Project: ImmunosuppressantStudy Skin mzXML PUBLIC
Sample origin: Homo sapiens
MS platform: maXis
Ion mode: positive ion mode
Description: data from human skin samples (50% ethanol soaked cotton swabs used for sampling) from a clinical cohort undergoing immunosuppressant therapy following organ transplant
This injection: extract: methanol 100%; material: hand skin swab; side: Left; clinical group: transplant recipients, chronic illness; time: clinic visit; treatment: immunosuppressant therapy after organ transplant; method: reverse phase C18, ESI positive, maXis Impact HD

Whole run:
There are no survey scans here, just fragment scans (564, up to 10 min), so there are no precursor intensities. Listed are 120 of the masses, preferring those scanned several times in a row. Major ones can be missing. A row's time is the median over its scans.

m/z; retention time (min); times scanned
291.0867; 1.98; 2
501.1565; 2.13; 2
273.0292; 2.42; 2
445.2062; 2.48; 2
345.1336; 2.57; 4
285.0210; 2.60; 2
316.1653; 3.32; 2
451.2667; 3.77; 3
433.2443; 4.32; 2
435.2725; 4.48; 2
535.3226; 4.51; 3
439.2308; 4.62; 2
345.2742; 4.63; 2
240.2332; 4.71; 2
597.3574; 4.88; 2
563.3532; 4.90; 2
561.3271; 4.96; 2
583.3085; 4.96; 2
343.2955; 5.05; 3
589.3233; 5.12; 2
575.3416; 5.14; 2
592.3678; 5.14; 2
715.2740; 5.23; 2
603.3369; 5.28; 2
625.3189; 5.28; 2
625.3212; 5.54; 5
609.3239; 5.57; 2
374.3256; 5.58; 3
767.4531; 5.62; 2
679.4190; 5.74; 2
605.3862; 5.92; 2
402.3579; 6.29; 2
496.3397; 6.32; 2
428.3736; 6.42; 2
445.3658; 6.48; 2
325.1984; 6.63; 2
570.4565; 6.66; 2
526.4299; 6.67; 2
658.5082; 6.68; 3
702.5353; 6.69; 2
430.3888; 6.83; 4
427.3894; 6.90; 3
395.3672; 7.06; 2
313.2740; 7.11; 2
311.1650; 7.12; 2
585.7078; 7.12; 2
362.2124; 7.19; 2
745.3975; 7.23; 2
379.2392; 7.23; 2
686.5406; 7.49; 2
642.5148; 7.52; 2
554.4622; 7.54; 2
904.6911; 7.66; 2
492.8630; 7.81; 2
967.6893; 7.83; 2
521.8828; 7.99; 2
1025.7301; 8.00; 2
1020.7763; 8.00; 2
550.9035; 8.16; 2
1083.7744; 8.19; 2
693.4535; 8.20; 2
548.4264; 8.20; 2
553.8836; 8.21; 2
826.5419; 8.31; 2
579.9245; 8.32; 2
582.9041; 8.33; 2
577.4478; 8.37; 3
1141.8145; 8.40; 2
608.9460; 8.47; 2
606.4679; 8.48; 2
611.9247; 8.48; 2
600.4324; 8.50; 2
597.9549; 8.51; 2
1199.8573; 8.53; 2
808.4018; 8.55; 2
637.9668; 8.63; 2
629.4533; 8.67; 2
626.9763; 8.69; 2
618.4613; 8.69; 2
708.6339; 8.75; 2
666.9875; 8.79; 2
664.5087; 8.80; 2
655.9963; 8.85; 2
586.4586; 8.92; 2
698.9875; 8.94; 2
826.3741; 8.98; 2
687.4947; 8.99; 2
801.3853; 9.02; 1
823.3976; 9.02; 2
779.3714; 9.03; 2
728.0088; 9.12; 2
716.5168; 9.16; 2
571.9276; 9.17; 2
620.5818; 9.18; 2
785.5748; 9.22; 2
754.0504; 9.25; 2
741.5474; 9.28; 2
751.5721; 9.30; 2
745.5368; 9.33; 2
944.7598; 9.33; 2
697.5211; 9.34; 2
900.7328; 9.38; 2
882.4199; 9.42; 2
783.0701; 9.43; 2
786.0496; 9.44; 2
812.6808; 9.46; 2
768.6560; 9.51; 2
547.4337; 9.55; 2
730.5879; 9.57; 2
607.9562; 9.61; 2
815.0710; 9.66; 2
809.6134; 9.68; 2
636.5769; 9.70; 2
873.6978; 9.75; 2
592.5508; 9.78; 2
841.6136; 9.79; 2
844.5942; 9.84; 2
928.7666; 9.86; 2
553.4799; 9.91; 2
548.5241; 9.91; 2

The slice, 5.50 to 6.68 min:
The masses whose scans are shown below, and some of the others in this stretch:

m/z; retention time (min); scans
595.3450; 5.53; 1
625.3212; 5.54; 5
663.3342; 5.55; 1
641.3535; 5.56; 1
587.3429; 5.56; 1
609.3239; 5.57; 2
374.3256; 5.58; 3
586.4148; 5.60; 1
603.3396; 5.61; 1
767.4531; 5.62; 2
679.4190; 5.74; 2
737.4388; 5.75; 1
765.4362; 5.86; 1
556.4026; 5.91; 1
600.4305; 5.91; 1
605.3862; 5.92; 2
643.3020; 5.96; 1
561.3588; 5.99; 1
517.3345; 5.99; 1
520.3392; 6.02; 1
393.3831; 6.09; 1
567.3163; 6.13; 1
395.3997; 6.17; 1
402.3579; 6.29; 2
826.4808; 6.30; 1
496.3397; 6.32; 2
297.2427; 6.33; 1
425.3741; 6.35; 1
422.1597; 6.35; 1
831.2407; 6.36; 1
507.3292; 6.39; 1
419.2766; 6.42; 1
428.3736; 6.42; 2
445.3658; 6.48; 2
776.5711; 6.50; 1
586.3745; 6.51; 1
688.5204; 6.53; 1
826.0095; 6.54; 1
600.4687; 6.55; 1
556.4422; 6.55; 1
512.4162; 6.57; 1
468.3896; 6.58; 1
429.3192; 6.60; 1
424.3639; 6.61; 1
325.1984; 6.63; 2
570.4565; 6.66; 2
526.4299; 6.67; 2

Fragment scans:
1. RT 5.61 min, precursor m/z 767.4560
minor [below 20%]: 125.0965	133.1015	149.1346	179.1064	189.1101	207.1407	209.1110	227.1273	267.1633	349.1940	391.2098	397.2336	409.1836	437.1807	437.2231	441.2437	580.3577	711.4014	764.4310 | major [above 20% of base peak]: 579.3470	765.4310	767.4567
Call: Best ion formula, uncertain: C39H68NaO13+. This ion alone may not settle the call. Estimated probability 0.71.
Peak assignments: 125.0965 C8H13O+; 179.1064 C11H15O2+; 227.1273 C12H19O4+; 397.2336 C23H34NaO4+; 437.1807 C20H30NaO9+; 441.2437 C21H38NaO8+; 579.3470 C30H52NaO9+; 767.4567 C39H68NaO13+ (precursor)

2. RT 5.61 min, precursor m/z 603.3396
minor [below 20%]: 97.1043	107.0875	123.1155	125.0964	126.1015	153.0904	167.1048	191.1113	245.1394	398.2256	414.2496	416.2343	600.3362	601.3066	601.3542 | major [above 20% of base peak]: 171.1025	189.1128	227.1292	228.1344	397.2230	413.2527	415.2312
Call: Best ion formula, uncertain: C30H51O12+. A better scan would help confirm this. Estimated probability 0.80.
Peak assignments: 125.0964 C8H13O+; 153.0904 C9H13O2+; 171.1025 C9H15O3+; 189.1128 C9H17O4+; 227.1292 C12H19O4+; 245.1394 C12H21O5+; 397.2230 C21H33O7+; 413.2527 C22H37O7+; 415.2312 C21H35O8+

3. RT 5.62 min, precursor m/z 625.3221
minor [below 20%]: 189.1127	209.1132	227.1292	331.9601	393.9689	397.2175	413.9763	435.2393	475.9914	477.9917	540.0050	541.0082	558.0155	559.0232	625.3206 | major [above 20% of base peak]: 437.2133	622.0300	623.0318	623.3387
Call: Best ion formula, uncertain: C30H50NaO12+. A better scan would help confirm this. Some main peaks are unassigned, so the spectrum may be mixed.

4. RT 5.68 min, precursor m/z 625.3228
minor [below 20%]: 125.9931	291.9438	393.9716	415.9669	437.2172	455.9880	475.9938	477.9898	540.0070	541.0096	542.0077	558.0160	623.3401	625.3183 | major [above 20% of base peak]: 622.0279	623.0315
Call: Best ion formula, uncertain: C30H50NaO12+. A better scan would help confirm this. Some main peaks are unassigned, so the spectrum may be mixed.

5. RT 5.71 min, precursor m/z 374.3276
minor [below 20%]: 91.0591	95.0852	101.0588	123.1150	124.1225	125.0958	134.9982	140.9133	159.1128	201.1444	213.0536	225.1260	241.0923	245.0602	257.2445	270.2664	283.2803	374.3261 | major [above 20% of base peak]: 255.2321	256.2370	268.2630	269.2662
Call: Tentatively bis(2-hydroxyethyl)-methyl-(2-tetradecanoyloxyethyl)azanium, CCCCCCCCCCCCCC(=O)OCC[N+](C)(CCO)CCO or a related isomer (C21H44NO4, [M]+). Estimated probability 0.52.
Peak assignments: 95.0852 C7H11+; 101.0588 C5H9O2+; 125.0958 C8H13O+; 255.2321 C16H31O2+; 268.2630 C17H34NO+; 374.3261 C21H44NO4+ (precursor)

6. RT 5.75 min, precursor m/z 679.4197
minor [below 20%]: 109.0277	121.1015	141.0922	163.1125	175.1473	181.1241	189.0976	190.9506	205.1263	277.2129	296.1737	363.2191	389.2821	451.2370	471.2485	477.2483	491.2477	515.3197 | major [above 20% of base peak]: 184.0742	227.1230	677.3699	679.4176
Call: Low-mass fragments fit 163.1125 C11H15O+, 121.1015 C9H13+.

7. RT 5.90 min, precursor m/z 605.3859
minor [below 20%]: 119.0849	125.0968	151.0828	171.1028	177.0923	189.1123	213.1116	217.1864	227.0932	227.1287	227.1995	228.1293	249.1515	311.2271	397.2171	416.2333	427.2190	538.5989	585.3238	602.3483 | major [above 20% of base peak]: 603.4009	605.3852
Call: Low-mass fragments fit 125.0968 C8H13O+, 119.0849 C9H11+.

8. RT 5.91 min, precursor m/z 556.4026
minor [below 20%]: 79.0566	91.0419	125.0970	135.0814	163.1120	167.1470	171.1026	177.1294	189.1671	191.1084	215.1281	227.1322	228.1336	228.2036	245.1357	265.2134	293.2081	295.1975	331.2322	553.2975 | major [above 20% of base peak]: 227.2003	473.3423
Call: Low-mass fragments fit 171.1026 C9H15O3+, 135.0814 C9H11O+, 125.0970 C8H13O+.

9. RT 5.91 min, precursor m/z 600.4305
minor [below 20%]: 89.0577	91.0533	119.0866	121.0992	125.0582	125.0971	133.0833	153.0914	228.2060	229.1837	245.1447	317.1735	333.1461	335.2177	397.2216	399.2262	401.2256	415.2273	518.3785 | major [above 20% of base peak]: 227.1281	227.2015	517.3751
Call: Low-mass fragments fit 125.0971 C8H13O+, 119.0866 C9H11+.

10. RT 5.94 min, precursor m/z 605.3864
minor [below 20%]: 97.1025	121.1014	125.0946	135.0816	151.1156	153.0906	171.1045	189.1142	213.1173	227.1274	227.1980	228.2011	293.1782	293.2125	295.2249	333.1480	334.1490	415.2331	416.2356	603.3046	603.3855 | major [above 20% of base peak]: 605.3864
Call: Low-mass fragments fit 121.1014 C9H13+.

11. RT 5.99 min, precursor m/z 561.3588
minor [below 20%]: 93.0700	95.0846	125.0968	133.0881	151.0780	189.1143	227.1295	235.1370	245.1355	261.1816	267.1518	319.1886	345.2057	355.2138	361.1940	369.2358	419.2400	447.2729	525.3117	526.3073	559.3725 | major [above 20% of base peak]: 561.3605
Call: Low-mass fragments fit 125.0968 C8H13O+, 93.0700 C7H9+.

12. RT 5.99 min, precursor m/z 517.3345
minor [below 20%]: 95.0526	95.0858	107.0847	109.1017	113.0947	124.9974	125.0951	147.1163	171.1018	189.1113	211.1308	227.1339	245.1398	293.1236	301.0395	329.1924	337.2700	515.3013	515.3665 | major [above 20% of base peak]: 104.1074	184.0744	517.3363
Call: Precursor loses C6H12O6 to 337.2700. Low-mass fragments fit 147.1163 C11H15+, 109.1017 C8H13+, 104.1074 C5H14NO+, 95.0858 C7H11+. Often a marker: 104.1074 (choline); isomers are possible.

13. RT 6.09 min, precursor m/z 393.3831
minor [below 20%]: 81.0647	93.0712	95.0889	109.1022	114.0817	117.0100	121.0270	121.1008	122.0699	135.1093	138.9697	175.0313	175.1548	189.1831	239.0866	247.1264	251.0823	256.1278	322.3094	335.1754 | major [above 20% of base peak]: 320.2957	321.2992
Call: Best ion formula, uncertain: C25H49N2O+. Estimated probability 0.83.
Peak assignments: 109.1022 C8H13+; 121.1008 C9H13+; 320.2957 C21H38NO+ loss of C4H11N; 322.3094 C21H40NO+ loss of C4H9N
Candidates, with the chance of each: N-[3-(butylamino)propyl]octadeca-9,12-dienamide, CCCCCC=CCC=CCCCCCCCC(=O)NCCCNCCCC as [M+H]+ (0.06); CCCCCC=CCC=CCCCCCCCC(=O)NCCC[N+](C)(C)CC as [M]+ (0.06); other (0.88)

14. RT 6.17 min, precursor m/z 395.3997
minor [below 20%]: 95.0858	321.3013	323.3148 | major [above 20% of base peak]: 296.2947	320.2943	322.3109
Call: Composition C25H51N2O+; not identified further. Estimated probability 0.99.
Peak assignments: 95.0858 C7H11+; 296.2947 C19H38NO+ loss of C6H13N; 322.3109 C21H40NO+ loss of C4H11N

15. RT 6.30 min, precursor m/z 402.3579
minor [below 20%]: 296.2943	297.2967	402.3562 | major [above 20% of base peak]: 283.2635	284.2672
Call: Tentatively 2-hexadecanoyloxyethyl-bis(2-hydroxyethyl)-methylazanium, CCCCCCCCCCCCCCCC(=O)OCC[N+](C)(CCO)CCO or a related isomer (C23H48NO4, [M]+). Estimated probability 0.69.
Peak assignments: 296.2943 C19H38NO+; 402.3562 C23H48NO4+ (precursor)

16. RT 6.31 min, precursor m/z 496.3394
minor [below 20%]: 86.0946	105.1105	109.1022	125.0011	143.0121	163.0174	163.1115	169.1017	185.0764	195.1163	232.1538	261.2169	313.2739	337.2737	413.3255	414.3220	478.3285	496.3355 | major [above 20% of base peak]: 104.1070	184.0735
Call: LPC 16:0, C24H50NO7P, [M+H]+; lysophosphatidylcholine by its class-specific fragments.
Peak assignments: 104.1070 C5H14NO+; 109.1022 C8H13+; 163.1115 C11H15O+; 169.1017 C13H13+; 184.0735 C5H15NO4P+; 195.1163 C15H15+; 232.1538 C11H22NO4+; 313.2739 C19H37O3+; 337.2737 C21H37O3+; 478.3285 C24H49NO6P+ loss of H2O; 496.3355 C24H51NO7P+ (precursor)

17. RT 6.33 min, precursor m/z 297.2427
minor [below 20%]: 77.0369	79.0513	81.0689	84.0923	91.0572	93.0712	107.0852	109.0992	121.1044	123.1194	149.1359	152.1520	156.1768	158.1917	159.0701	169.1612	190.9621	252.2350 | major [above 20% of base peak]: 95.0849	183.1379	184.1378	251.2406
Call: Composition C18H33O3+; not identified further. Estimated probability 0.99.
Peak assignments: 81.0689 C6H9+; 95.0849 C7H11+; 107.0852 C8H11+; 183.1379 C11H19O2+

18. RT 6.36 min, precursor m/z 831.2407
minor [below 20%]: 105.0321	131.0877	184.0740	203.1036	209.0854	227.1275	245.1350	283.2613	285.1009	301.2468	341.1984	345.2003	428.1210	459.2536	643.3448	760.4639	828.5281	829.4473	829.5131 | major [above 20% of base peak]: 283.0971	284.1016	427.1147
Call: Likely formula C24H20O6 ([2M+Na]+, ion C48H40NaO12+). This ion alone may not settle the call. Estimated probability 0.93.
Peak assignments: 105.0321 C5H6NaO+; 203.1036 C11H16NaO2+; 227.1275 C12H19O4+; 283.0971 C17H15O4+

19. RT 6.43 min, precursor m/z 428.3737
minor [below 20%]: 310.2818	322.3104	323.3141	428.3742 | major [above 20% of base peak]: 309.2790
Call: Composition C25H50NO4+; not identified further. Estimated probability 0.98.
Peak assignments: 309.2790 C20H37O2+; 322.3104 C21H40NO+; 428.3742 C25H50NO4+ (precursor)
Candidates for C25H50NO4 [M]+, with the chance of each: CCCCCCCCC=CCCCCCCCC(=O)OCC[N+](C)(CCO)CCO (0.35); CCCCCCCCC=CCCCCCCCC(=O)OCC[N+](C)(C)CC(O)CO (0.04); other (0.61)

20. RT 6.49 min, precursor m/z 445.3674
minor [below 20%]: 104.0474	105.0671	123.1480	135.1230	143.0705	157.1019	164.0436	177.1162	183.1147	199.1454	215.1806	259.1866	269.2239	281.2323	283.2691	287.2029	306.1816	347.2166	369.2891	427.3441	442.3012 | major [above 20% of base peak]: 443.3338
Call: Best ion formula, uncertain: C29H49O3+. A better scan would help confirm this. Some main peaks are unassigned, so the spectrum may be mixed.

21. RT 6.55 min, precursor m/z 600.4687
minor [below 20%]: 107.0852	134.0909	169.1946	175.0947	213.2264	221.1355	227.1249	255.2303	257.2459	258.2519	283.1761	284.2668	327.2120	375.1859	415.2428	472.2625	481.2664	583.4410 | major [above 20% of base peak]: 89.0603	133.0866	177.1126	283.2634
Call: Tentatively Polidocanol, CCCCCCCCCCCCOCCOCCOCCOCCOCCOCCOCCOCCOCCO or a related isomer (C30H62O10, [M+NH4]+). Estimated probability 0.56. Likely class: Organooxygen compounds.
Peak assignments: 89.0603 C4H9O2+; 107.0852 C8H11+; 169.1946 C12H25+; 255.2303 C16H31O2+; 283.1761 C12H27O7+; 583.4410 C30H63O10+ loss of NH3

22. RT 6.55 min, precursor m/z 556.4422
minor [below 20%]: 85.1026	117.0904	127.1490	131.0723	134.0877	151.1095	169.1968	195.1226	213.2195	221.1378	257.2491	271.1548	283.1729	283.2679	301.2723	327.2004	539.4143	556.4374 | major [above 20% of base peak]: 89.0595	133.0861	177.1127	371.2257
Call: Tentatively Octaethylene glycol monododecyl ether, CCCCCCCCCCCCOCCOCCOCCOCCOCCOCCOCCOCCO or a related isomer (C28H58O9, [M+NH4]+). Estimated probability 0.69. Likely class: Organooxygen compounds.
Peak assignments: 89.0595 C4H9O2+; 117.0904 C6H13O2+; 127.1490 C9H19+; 195.1226 C8H19O5+; 221.1378 C10H21O5+; 257.2491 C16H33O2+; 271.1548 C14H23O5+; 301.2723 C18H37O3+; 327.2004 C14H31O8+; 371.2257 C16H35O9+; 539.4143 C28H59O9+ loss of NH3; 556.4374 C28H62NO9+ (precursor)

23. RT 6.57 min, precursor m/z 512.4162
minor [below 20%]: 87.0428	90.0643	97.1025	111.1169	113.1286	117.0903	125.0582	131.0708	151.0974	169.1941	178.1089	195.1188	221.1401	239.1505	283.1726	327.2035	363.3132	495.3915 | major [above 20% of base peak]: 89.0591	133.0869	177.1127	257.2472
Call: Likely formula C26H54O8 ([M+NH4]+, ion C26H58NO8+). Estimated probability 0.99. Likely class: Organooxygen compounds.
Peak assignments: 89.0591 C4H9O2+; 111.1169 C8H15+; 117.0903 C6H13O2+; 131.0708 C6H11O3+; 151.0974 C6H15O4+; 169.1941 C12H25+; 221.1401 C13H19NO2+•; 239.1505 C10H23O6+; 257.2472 C16H33O2+; 327.2035 C14H31O8+; 495.3915 C26H55O8+ loss of NH3
Candidates for C26H54O8 [M+NH4]+, with the chance of each: Dodecylheptaglycol, CCCCCCCCCCCCOCCOCCOCCOCCOCCOCCOCCO (0.45); other (0.55)

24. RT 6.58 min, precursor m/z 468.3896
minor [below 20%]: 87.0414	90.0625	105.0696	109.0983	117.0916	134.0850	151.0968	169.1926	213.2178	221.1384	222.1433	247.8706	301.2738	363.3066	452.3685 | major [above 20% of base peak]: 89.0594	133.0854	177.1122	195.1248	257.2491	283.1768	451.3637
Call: Composition C24H54NO7+; not identified further. Estimated probability 1.00. Likely class: Organooxygen compounds.
Peak assignments: 105.0696 C8H9+; 117.0916 C6H13O2+; 151.0968 C6H15O4+; 195.1248 C11H17NO2+•; 257.2491 C16H33O2+; 283.1768 C12H27O7+; 451.3637 C24H51O7+ loss of NH3

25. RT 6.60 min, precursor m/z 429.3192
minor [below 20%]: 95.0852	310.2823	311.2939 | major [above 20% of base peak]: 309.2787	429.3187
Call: Tentatively Laureth-5, CCCCCCCCCCCCOCCOCCOCCOCCOCCO or a related isomer (C22H46O6, [M+Na]+). Estimated probability 0.53. Likely class: Organooxygen compounds. This ion alone may not settle the call.
Peak assignments: 95.0852 C7H11+; 309.2787 C20H37O2+; 311.2939 C20H39O2+; 429.3187 C22H46NaO6+ (precursor)

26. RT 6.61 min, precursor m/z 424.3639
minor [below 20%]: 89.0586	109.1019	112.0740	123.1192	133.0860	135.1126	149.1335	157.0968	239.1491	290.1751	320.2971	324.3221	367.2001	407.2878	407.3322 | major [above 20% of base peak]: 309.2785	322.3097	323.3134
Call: Appears at about the same time as scan 25, and the two masses fit one molecule, C22H46O6, as [M+Na]+ there and [M+NH4]+ here. The ion is then C22H50NO6+.
Peak assignments: 109.1019 C8H13+; 149.1335 C11H17+; 239.1491 C10H23O6+; 309.2785 C20H37O2+; 322.3097 C21H40NO+

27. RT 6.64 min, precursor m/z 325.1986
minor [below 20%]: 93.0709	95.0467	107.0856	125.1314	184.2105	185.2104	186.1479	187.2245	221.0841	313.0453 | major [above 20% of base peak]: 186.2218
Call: Low-mass fragments fit 107.0856 C8H11+, 93.0709 C7H9+.

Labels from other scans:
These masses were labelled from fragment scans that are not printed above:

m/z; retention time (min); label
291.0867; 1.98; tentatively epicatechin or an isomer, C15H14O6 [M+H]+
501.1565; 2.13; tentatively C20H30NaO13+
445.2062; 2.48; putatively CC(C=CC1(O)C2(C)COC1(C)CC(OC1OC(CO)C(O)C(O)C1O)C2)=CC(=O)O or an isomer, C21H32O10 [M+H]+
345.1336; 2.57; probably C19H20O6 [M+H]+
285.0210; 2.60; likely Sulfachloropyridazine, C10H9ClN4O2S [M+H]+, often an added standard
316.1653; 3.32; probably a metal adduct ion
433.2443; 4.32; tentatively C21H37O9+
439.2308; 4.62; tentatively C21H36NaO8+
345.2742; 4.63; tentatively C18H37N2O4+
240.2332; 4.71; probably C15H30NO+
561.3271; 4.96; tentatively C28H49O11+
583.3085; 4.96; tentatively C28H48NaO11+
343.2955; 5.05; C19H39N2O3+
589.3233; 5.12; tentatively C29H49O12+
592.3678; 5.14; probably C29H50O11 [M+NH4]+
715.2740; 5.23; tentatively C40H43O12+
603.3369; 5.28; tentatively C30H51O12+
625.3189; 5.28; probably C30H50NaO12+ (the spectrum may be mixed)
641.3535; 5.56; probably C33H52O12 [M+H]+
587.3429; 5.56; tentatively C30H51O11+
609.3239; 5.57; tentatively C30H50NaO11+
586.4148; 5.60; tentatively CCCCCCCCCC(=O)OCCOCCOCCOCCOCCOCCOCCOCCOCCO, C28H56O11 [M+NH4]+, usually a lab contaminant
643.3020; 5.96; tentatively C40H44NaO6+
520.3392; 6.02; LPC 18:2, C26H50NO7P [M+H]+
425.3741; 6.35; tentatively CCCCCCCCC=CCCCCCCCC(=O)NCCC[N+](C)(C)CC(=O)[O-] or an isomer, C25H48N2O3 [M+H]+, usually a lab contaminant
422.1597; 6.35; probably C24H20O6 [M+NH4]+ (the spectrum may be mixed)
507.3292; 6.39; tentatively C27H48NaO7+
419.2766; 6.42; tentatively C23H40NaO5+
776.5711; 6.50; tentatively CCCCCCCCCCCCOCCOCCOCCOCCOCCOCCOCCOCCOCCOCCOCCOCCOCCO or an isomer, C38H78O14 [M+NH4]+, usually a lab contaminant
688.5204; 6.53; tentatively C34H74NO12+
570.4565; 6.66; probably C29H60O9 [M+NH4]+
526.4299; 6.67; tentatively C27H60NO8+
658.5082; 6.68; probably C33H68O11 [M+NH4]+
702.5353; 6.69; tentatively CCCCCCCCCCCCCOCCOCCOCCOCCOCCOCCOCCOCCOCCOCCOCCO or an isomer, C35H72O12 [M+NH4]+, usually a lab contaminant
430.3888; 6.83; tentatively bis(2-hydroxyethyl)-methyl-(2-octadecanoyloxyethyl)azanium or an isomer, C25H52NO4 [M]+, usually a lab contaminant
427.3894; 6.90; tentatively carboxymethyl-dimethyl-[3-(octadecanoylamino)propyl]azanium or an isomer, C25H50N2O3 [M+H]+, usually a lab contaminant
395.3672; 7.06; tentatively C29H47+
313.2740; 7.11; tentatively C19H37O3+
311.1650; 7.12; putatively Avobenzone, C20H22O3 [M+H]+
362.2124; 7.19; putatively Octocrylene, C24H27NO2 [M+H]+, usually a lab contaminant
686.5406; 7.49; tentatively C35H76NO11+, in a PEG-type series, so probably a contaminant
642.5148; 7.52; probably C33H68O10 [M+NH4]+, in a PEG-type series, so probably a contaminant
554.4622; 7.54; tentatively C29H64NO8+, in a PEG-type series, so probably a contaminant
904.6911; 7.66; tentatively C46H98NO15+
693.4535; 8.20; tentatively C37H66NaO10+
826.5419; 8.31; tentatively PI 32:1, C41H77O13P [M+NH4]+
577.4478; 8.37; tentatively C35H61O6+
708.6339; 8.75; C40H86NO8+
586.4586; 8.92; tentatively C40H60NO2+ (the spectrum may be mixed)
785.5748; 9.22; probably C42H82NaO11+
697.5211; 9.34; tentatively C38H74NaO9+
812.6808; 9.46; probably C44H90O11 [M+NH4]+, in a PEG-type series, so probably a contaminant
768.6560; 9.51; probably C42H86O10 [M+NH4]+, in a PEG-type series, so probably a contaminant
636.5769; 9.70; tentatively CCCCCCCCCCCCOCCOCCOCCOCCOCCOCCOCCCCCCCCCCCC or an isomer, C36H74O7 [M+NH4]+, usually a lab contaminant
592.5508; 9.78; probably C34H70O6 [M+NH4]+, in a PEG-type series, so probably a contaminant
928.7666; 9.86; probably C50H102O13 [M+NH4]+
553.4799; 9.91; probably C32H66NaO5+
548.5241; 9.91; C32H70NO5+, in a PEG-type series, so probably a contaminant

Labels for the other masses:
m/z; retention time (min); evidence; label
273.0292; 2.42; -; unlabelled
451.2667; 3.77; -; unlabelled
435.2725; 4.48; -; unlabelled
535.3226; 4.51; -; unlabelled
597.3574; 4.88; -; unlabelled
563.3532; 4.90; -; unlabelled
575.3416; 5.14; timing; probably [M+H]+ of the molecule that gives 592.3678 (C29H50O11)
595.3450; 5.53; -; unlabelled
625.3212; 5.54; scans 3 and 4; tentatively C30H50NaO12+ (the spectrum may be mixed)
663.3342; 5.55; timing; probably [M+Na]+ of the molecule that gives 641.3535 (C33H52O12)
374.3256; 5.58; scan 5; tentatively bis(2-hydroxyethyl)-methyl-(2-tetradecanoyloxyethyl)azanium or an isomer, C21H44NO4 [M]+, usually a lab contaminant
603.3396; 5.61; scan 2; tentatively C30H51O12+
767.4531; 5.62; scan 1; tentatively C39H68NaO13+
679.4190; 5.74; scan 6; unlabelled
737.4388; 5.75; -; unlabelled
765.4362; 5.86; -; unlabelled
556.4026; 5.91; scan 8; unlabelled
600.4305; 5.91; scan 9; unlabelled
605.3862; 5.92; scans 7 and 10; unlabelled
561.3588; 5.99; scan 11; unlabelled
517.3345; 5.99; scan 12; unlabelled
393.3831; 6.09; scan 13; tentatively C25H49N2O+
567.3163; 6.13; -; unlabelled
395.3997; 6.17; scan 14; C25H51N2O+
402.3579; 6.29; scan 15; tentatively 2-hexadecanoyloxyethyl-bis(2-hydroxyethyl)-methylazanium or an isomer, C23H48NO4 [M]+, usually a lab contaminant
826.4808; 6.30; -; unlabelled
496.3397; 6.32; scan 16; LPC 16:0, C24H50NO7P [M+H]+
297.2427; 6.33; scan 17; C18H33O3+
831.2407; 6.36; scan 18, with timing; probably [2M+Na]+ of the molecule that gives 422.1597 (C24H20O6)
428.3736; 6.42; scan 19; C25H50NO4+
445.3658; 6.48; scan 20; tentatively C29H49O3+ (the spectrum may be mixed)
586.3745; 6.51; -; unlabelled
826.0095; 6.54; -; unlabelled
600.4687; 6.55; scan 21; tentatively Polidocanol or an isomer, C30H62O10 [M+NH4]+, usually a lab contaminant
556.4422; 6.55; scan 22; tentatively Octaethylene glycol monododecyl ether or an isomer, C28H58O9 [M+NH4]+, usually a lab contaminant
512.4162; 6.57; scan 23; probably C26H54O8 [M+NH4]+, in a PEG-type series, so probably a contaminant
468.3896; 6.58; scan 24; C24H54NO7+, in a PEG-type series, so probably a contaminant
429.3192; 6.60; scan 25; tentatively Laureth-5 or an isomer, C22H46O6 [M+Na]+, usually a lab contaminant
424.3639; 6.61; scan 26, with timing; probably [M+NH4]+ of the molecule that gives 429.3192 (tentatively Laureth-5 or an isomer), usually a lab contaminant
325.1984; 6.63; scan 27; unlabelled
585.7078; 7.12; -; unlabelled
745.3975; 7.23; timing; probably [2M+Na]+ of the molecule that gives 362.2124 (putatively Octocrylene), usually a lab contaminant
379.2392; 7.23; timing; probably [M+NH4]+ of the molecule that gives 362.2124 (putatively Octocrylene), usually a lab contaminant
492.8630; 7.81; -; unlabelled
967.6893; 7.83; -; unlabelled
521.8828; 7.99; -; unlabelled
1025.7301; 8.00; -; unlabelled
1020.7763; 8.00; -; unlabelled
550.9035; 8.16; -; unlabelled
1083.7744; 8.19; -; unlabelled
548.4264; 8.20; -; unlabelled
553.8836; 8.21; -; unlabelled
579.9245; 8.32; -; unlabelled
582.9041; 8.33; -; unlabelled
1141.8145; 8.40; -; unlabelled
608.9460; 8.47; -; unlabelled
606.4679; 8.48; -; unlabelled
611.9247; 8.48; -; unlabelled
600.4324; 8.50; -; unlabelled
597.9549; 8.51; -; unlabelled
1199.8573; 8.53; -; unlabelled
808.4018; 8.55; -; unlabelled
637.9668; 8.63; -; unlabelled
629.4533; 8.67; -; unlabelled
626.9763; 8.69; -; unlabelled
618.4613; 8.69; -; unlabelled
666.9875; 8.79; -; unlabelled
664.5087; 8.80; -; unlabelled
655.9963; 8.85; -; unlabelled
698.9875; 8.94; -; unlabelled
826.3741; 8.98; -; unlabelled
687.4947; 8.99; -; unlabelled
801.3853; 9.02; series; probably a PEG-type polymer or detergent, in a series with steps of C2H4O
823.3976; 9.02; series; probably a PEG-type polymer or detergent, in a series with steps of C2H4O
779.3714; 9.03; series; probably a PEG-type polymer or detergent, in a series with steps of C2H4O
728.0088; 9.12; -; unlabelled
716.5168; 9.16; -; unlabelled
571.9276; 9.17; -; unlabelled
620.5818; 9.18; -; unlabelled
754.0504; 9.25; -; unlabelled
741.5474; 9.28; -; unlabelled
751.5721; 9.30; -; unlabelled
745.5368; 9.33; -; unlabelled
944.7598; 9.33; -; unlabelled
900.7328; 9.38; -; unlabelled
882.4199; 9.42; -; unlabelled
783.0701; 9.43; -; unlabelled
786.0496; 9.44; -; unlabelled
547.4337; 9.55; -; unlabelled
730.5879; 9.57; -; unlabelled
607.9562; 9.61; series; probably a PEG-type polymer or detergent, in a series with steps of C2H4O
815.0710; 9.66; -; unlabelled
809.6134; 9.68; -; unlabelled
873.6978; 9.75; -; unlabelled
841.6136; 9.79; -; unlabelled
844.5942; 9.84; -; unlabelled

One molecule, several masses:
- At 5.14 min, 2 masses probably come from one molecule, C29H50O11: 592.3678 [M+NH4]+ and 575.3416 [M+H]+.
- At 5.56 min, 2 masses probably come from one molecule, C33H52O12: 641.3535 [M+H]+ and 663.3342 [M+Na]+.
- At 6.35 min, 2 masses probably come from one molecule, C24H20O6: 422.1597 [M+NH4]+ and 831.2407 [2M+Na]+.
- At 6.60 min, 2 masses probably come from one molecule, tentatively Laureth-5 or an isomer (C22H46O6), usually a lab contaminant: 429.3192 [M+Na]+ and 424.3639 [M+NH4]+.
- At 7.19 min, 3 masses probably come from one molecule, putatively Octocrylene (C24H27NO2), usually a lab contaminant: 362.2124 [M+H]+, 379.2392 [M+NH4]+ and 745.3975 [2M+Na]+.